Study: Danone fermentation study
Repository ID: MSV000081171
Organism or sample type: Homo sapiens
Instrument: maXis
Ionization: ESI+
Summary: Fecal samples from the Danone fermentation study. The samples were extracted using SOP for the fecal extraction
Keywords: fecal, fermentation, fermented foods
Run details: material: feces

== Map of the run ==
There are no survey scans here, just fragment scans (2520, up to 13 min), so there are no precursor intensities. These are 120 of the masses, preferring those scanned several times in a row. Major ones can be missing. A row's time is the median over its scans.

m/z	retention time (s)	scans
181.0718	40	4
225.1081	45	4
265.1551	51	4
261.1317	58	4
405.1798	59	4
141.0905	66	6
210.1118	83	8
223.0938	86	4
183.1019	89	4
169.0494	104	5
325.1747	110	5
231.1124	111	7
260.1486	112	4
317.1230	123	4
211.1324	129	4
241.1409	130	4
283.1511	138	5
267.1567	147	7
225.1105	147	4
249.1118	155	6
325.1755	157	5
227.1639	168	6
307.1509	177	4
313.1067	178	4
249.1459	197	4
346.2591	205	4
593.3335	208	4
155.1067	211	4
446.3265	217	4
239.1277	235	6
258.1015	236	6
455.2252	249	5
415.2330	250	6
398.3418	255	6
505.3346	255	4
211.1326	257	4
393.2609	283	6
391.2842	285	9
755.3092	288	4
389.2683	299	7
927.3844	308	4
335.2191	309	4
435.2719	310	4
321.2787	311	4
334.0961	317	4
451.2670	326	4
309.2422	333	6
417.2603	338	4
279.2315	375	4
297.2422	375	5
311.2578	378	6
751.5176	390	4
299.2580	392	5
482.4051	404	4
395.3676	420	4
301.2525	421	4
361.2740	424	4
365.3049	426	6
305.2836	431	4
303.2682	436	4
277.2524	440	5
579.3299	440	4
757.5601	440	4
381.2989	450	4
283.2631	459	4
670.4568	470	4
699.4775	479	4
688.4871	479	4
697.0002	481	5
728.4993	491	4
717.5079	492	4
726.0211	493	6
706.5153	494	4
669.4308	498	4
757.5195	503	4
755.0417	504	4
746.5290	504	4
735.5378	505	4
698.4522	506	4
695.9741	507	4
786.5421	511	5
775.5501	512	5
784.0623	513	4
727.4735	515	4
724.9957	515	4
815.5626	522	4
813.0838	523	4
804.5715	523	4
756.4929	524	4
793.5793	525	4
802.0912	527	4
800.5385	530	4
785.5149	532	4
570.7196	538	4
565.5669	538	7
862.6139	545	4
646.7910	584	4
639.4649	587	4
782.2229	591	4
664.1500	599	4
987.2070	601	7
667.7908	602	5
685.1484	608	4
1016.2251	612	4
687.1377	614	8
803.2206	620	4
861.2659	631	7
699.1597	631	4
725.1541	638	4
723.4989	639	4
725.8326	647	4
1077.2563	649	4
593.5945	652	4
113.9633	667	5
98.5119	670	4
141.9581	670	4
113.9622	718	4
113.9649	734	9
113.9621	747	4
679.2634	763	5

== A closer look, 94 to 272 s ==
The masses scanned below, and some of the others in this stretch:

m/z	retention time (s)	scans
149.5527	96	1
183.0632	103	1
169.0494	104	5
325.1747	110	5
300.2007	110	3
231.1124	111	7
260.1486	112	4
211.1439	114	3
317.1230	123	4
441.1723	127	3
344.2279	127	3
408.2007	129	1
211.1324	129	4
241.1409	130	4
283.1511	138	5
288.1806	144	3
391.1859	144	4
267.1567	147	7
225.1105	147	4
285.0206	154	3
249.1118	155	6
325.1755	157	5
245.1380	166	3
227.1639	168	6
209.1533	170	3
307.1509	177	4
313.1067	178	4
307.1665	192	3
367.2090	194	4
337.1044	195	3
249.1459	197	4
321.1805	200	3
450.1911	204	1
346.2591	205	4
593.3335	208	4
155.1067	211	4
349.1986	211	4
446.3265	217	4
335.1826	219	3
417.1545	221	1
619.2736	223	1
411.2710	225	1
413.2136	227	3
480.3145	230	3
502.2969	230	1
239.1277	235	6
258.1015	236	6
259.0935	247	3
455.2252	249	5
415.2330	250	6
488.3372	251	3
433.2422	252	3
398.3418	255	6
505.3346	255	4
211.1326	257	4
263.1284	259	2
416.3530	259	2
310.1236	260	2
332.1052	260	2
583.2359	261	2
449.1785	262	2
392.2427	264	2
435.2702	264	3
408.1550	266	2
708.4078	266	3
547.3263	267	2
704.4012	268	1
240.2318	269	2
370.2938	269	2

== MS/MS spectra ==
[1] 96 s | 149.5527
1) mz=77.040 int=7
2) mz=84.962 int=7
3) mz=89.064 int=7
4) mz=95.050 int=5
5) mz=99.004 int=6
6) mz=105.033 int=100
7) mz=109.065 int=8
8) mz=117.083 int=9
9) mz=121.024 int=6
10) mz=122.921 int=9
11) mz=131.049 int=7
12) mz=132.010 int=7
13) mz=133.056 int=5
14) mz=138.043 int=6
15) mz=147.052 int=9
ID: No annotation.

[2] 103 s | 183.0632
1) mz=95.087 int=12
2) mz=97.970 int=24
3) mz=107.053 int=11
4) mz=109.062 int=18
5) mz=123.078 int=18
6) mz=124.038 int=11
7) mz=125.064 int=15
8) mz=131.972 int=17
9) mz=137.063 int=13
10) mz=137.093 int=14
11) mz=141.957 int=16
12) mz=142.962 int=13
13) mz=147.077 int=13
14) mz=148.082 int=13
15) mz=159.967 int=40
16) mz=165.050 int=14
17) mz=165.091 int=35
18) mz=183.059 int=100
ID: Likely inorganic or metal-containing ion. This scan alone may not settle the call. (p = 0.78)

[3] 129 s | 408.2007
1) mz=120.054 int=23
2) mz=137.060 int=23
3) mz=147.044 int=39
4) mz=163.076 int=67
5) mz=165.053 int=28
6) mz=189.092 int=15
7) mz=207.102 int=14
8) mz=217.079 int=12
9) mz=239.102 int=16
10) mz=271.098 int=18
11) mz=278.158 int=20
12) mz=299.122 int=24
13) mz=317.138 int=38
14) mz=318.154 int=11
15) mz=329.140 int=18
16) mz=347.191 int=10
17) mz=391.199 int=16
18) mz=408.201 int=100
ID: Best ion formula, uncertain: C21H30NO7+.

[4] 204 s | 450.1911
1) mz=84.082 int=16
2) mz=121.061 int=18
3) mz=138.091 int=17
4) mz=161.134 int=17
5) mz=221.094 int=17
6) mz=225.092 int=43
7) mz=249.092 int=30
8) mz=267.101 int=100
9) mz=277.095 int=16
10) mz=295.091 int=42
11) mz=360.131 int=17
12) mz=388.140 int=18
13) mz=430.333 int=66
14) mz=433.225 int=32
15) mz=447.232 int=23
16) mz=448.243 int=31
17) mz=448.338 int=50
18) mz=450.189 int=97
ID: Best ion formula, uncertain: C26H28NO6+.

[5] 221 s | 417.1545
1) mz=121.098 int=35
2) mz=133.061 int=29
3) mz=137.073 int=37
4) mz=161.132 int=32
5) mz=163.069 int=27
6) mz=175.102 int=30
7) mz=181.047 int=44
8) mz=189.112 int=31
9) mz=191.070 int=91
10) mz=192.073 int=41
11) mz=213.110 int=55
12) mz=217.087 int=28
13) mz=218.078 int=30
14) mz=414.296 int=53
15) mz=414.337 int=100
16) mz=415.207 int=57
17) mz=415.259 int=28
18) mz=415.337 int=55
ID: Low-mass fragments fit 161.132 C12H17+.

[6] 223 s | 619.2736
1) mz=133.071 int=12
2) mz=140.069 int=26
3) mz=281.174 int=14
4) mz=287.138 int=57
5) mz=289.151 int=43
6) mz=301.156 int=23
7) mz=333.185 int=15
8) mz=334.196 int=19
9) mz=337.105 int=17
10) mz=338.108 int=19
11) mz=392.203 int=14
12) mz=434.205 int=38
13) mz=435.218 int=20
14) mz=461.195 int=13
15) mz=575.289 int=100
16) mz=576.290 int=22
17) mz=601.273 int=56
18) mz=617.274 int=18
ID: Likely formula C33H38N4O8 ([M+H]+, ion C33H39N4O8+). This scan alone may not settle the call. (p = 0.77).
Ranked candidates for C33H38N4O8 [M+H]+:
- C=CC1=C(C)C(Cc2[nH]c(C3c4[nH]c(CC5NC(=O)C(C)=C5CCO)c(C)c4C(=O)C3C(=O)O)c(CCC(=O)O)c2C)NC1=O (in silico) 11%
- something else 89%
Peaks:
- 461.195: C28H29O6+
- 435.218: C28H27N4O+
- 434.205: C25H28N3O4+
- 392.203: C16H30N3O8+
- 338.108: C27H14+•
- 337.105: C18H15N3O4+•
- 334.196: C14H28N3O6+
- 333.185: C23H25O2+
- 301.156: C20H19N3+•
- 289.151: C11H21N4O5+
- 287.138: C16H19N2O3+
- 140.069: C5H8N4O+•

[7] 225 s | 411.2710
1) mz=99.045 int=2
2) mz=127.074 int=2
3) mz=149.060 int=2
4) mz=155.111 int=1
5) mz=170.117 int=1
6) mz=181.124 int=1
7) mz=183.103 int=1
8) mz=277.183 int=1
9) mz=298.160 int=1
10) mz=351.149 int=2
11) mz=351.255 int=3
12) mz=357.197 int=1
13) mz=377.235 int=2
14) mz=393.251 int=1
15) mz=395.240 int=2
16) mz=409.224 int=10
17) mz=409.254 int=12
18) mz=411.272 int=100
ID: Low-mass fragments fit 170.117 C9H16NO2+.

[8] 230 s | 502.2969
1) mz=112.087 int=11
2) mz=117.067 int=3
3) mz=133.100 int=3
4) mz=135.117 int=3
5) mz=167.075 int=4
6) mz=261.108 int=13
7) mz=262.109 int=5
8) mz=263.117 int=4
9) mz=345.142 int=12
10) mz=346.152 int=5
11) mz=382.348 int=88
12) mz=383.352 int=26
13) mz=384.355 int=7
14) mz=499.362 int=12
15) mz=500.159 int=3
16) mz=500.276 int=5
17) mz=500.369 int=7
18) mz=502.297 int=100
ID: Best ion formula, uncertain: C27H45NNaO4S+. This ion alone may not settle the call.

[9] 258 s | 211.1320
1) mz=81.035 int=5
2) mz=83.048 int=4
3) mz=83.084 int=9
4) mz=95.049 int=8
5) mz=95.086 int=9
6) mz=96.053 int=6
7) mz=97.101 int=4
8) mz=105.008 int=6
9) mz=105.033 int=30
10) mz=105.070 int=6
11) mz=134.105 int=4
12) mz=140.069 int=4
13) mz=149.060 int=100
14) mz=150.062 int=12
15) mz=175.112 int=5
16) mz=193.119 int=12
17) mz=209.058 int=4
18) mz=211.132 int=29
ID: Likely formula C12H18O3 ([M+H]+, ion C12H19O3+). This scan alone may not settle the call. (p = 0.78).
Peaks:
- 211.132: C12H19O3+ (precursor)
- 175.112: C12H15O+ (2 H2O lost)
- 149.060: C9H9O2+
- 105.070: C8H9+
- 105.033: C7H5O+
- 95.086: C7H11+
- 95.049: C6H7O+

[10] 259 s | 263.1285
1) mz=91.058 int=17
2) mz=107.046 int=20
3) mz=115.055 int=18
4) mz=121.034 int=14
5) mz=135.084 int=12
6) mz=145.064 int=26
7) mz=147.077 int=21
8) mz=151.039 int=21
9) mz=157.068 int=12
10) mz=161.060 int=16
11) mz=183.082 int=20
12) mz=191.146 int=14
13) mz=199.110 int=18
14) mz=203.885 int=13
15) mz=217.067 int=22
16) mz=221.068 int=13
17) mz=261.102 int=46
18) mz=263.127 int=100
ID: Best ion formula, uncertain: C15H19O4+. This scan alone may not settle the call.

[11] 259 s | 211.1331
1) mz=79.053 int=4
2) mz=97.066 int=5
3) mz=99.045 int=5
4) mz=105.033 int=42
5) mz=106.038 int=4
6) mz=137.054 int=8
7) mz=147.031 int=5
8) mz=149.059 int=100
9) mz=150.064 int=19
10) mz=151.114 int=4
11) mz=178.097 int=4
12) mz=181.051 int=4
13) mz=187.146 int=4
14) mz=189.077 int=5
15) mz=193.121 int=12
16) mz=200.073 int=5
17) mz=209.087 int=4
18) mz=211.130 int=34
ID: Likely formula C12H18O3 ([M+H]+, ion C12H19O3+). This scan alone may not settle the call. (p = 0.76).
Peaks:
- 211.130: C12H19O3+ (precursor)
- 193.121: C12H17O2+ (H2O lost)
- 149.059: C9H9O2+
- 105.033: C7H5O+
- 99.045: C5H7O2+
- 79.053: C6H7+

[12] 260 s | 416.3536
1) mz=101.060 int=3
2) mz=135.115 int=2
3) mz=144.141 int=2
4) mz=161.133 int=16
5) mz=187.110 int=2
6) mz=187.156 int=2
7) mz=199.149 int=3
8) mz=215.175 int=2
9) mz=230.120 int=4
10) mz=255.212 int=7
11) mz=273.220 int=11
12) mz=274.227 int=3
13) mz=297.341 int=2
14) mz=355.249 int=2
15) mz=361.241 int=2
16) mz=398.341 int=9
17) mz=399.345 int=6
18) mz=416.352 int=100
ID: Best ion formula, uncertain: C27H46NO2+.

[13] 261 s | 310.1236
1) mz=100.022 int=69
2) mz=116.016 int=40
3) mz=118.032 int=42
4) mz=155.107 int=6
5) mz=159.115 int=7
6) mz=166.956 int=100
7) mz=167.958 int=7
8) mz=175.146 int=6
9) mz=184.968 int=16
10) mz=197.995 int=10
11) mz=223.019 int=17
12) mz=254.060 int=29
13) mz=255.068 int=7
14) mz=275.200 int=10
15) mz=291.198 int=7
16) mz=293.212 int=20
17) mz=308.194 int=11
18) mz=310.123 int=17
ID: Likely formula C12H24NO4PS ([M+H]+, ion C12H25NO4PS+). (p = 0.79).
Peaks:
- 310.123: C12H25NO4PS+ (precursor)
- 254.060: C8H17NO4PS+ (C4H8 lost)
- 223.019: C7H12O4PS+ (C5H13N lost)
- 166.956: C3H4O4PS+
- 118.032: C4H8NOS+
- 116.016: C4H6NOS+
- 100.022: C4H6NS+

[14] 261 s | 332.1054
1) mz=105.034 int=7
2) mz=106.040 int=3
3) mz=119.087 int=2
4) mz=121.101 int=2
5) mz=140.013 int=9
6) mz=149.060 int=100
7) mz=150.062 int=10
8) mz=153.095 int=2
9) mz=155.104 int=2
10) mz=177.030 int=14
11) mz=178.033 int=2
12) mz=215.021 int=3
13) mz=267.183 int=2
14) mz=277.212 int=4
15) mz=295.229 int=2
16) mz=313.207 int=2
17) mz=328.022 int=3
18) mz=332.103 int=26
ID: Comes out with scan 13, and the two masses fit one molecule, C12H24NO4PS, as [M+H]+ there and [M+Na]+ here. Going by this scan only: Best ion formula, uncertain: C18H19ClNO3+. This scan alone may not settle the call. (p = 0.77).
Peaks:
- 332.103: C18H19ClNO3+ (precursor)
- 177.030: C7H10ClO3+
- 149.060: C9H9O2+

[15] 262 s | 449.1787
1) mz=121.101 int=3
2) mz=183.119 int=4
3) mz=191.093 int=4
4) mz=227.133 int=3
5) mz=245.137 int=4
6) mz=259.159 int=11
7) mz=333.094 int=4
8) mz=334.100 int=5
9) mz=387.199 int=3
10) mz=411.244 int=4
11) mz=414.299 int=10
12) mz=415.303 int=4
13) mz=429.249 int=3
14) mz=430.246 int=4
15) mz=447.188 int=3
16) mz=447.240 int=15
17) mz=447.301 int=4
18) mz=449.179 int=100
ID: Best ion formula, uncertain: C21H30NaO9+. This scan alone may not settle the call.

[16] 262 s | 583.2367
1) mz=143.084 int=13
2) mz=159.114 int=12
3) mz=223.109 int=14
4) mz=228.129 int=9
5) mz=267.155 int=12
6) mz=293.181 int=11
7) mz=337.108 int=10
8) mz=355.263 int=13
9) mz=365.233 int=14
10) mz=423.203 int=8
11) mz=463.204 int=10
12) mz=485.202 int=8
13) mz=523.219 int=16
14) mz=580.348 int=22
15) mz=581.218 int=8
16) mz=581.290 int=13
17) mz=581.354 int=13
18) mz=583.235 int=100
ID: Best ion formula, uncertain: C26H40NaO13+. This scan alone may not settle the call.

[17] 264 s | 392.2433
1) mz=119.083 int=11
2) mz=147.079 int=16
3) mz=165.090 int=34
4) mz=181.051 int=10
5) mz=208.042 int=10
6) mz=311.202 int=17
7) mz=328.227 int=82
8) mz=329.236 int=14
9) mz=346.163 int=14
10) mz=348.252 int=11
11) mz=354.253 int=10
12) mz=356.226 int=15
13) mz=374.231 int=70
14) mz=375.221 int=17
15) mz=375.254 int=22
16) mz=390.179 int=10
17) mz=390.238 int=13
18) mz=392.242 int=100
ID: Best ion formula, uncertain: C22H34NO5+. (p = 0.84).
Peaks:
- 374.231: C22H32NO4+ (H2O lost)
- 348.252: C21H34NO3+ (CO2 lost)
- 329.236: C21H31NO2+•
- 328.227: C21H30NO2+ (CH2O2 + H2O lost)
- 181.051: C12H7NO+•
- 165.090: C10H13O2+

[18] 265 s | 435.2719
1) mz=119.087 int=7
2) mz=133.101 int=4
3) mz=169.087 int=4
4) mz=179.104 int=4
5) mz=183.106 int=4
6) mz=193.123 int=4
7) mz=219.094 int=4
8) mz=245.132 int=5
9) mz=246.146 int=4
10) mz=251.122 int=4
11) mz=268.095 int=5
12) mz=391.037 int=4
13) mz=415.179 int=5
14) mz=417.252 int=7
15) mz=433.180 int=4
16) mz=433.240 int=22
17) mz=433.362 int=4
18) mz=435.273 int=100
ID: Best ion formula, uncertain: C25H39O6+. This scan alone may not settle the call.

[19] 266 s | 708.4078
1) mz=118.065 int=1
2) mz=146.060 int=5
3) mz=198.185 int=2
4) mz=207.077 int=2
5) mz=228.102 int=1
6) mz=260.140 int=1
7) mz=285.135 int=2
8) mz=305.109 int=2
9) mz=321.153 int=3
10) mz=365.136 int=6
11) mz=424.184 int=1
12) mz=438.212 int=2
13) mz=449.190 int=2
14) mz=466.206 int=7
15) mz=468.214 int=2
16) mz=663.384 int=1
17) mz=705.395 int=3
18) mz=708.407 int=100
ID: Losses from the precursor: CH3NO to 663.384. Low-mass fragments fit 118.065 C8H8N+.

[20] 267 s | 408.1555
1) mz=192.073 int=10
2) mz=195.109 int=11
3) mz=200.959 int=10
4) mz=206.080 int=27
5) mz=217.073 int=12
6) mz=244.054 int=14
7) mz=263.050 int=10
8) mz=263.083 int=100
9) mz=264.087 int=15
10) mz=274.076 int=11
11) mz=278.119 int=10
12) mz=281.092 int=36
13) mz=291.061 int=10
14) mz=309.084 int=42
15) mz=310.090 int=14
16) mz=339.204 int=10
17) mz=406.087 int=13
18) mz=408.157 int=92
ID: Best ion formula, uncertain: C22H22N3O5+. This scan alone may not settle the call.

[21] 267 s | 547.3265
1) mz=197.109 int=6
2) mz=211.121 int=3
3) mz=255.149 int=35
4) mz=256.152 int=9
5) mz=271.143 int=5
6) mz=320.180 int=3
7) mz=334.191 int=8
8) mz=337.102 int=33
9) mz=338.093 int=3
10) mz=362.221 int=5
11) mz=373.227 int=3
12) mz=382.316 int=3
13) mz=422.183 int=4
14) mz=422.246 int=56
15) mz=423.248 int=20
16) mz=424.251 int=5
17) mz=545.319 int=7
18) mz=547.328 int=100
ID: Likely formula C32H42N4O4 ([M+H]+, ion C32H43N4O4+). (p = 0.75). Likely class: Tetrapyrroles and derivatives. This scan alone may not settle the call.
Peaks:
- 547.328: C32H43N4O4+ (precursor)
- 422.246: C30H32NO+
- 373.227: C25H29N2O+
- 362.221: C23H28N3O+
- 334.191: C21H24N3O+
- 271.143: C16H19N2O2+
- 255.149: C16H19N2O+

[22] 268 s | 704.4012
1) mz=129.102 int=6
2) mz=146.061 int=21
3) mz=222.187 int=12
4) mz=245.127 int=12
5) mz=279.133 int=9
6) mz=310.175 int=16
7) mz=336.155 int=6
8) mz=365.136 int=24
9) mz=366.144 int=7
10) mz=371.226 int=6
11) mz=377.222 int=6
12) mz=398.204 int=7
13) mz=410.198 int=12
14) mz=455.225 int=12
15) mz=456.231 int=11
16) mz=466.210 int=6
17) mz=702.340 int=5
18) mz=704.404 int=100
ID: Low-mass fragments fit 129.102 C6H13N2O+.

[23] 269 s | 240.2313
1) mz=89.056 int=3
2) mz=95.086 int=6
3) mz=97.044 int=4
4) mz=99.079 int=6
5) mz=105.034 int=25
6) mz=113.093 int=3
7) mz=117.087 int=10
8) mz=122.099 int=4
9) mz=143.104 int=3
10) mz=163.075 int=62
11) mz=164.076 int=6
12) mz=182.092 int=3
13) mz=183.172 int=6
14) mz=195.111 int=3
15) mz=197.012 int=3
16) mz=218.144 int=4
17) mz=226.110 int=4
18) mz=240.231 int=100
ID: Best ion formula, uncertain: C15H30NO+. Possibly formed in the source.

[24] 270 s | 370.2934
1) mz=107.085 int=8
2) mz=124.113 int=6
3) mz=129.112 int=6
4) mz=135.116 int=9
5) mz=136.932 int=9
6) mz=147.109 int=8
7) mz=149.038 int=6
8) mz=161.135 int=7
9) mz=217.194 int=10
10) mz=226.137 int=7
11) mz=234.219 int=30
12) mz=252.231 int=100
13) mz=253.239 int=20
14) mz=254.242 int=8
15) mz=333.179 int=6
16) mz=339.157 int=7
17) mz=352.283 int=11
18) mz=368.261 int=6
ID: Best ion formula, uncertain: C21H40NO4+. (p = 0.57).
Peaks:
- 352.283: C21H38NO3+ (H2O lost)
- 252.231: C16H30NO+
- 107.085: C8H11+

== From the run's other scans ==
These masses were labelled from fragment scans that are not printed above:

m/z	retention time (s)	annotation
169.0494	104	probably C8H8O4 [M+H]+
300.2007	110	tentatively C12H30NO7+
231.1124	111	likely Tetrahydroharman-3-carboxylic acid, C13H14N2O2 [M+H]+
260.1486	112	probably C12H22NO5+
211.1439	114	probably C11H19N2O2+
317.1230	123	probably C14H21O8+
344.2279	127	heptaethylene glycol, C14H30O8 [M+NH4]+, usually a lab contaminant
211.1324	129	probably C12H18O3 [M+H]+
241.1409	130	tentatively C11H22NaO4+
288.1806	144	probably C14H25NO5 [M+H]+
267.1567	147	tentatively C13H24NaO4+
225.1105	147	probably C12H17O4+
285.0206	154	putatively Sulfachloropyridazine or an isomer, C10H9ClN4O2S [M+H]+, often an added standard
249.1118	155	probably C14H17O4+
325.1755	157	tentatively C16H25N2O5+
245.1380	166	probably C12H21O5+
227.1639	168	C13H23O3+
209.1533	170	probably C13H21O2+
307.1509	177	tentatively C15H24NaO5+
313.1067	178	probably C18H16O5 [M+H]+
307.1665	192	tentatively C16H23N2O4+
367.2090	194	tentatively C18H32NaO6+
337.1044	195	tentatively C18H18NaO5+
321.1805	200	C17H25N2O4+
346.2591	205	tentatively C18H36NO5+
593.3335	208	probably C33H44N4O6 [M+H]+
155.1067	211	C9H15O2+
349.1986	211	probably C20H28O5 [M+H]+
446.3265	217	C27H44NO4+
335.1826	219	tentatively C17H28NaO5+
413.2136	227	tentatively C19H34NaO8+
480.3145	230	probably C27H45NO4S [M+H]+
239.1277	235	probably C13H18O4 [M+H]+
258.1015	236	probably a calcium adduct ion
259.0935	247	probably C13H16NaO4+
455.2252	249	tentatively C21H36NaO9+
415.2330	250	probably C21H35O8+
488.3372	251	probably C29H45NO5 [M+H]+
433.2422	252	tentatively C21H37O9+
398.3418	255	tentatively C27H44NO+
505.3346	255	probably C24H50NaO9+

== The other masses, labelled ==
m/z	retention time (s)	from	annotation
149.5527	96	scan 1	unknown
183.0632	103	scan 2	probably an inorganic or metal-containing ion
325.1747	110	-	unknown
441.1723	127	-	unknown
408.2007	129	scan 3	tentatively C21H30NO7+
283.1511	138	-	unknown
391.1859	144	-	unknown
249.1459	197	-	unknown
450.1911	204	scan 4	tentatively C26H28NO6+
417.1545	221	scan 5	unknown
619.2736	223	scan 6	probably C33H38N4O8 [M+H]+
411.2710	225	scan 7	unknown
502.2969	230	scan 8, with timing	probably [M+Na]+ of the molecule that gives 480.3145 (C27H45NO4S)
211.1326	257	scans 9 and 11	probably C12H18O3 [M+H]+
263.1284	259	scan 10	tentatively C15H19O4+
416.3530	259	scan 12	tentatively C27H46NO2+
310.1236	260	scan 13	probably C12H24NO4PS [M+H]+
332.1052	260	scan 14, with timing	tentatively C18H19ClNO3+, though it may just be [M+Na]+ of the molecule that gives 310.1236 (C12H24NO4PS)
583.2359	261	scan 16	tentatively C26H40NaO13+
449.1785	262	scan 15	tentatively C21H30NaO9+
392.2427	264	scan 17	tentatively C22H34NO5+
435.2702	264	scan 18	tentatively C25H39O6+
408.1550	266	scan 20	tentatively C22H22N3O5+
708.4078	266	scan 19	unknown
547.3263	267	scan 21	probably C32H42N4O4 [M+H]+
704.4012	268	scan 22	unknown
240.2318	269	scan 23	tentatively C15H30NO+
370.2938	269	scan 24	tentatively C21H40NO4+

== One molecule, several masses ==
- At 230 s, 2 masses probably come from one molecule, C27H45NO4S: 480.3145 [M+H]+ and 502.2969 [M+Na]+.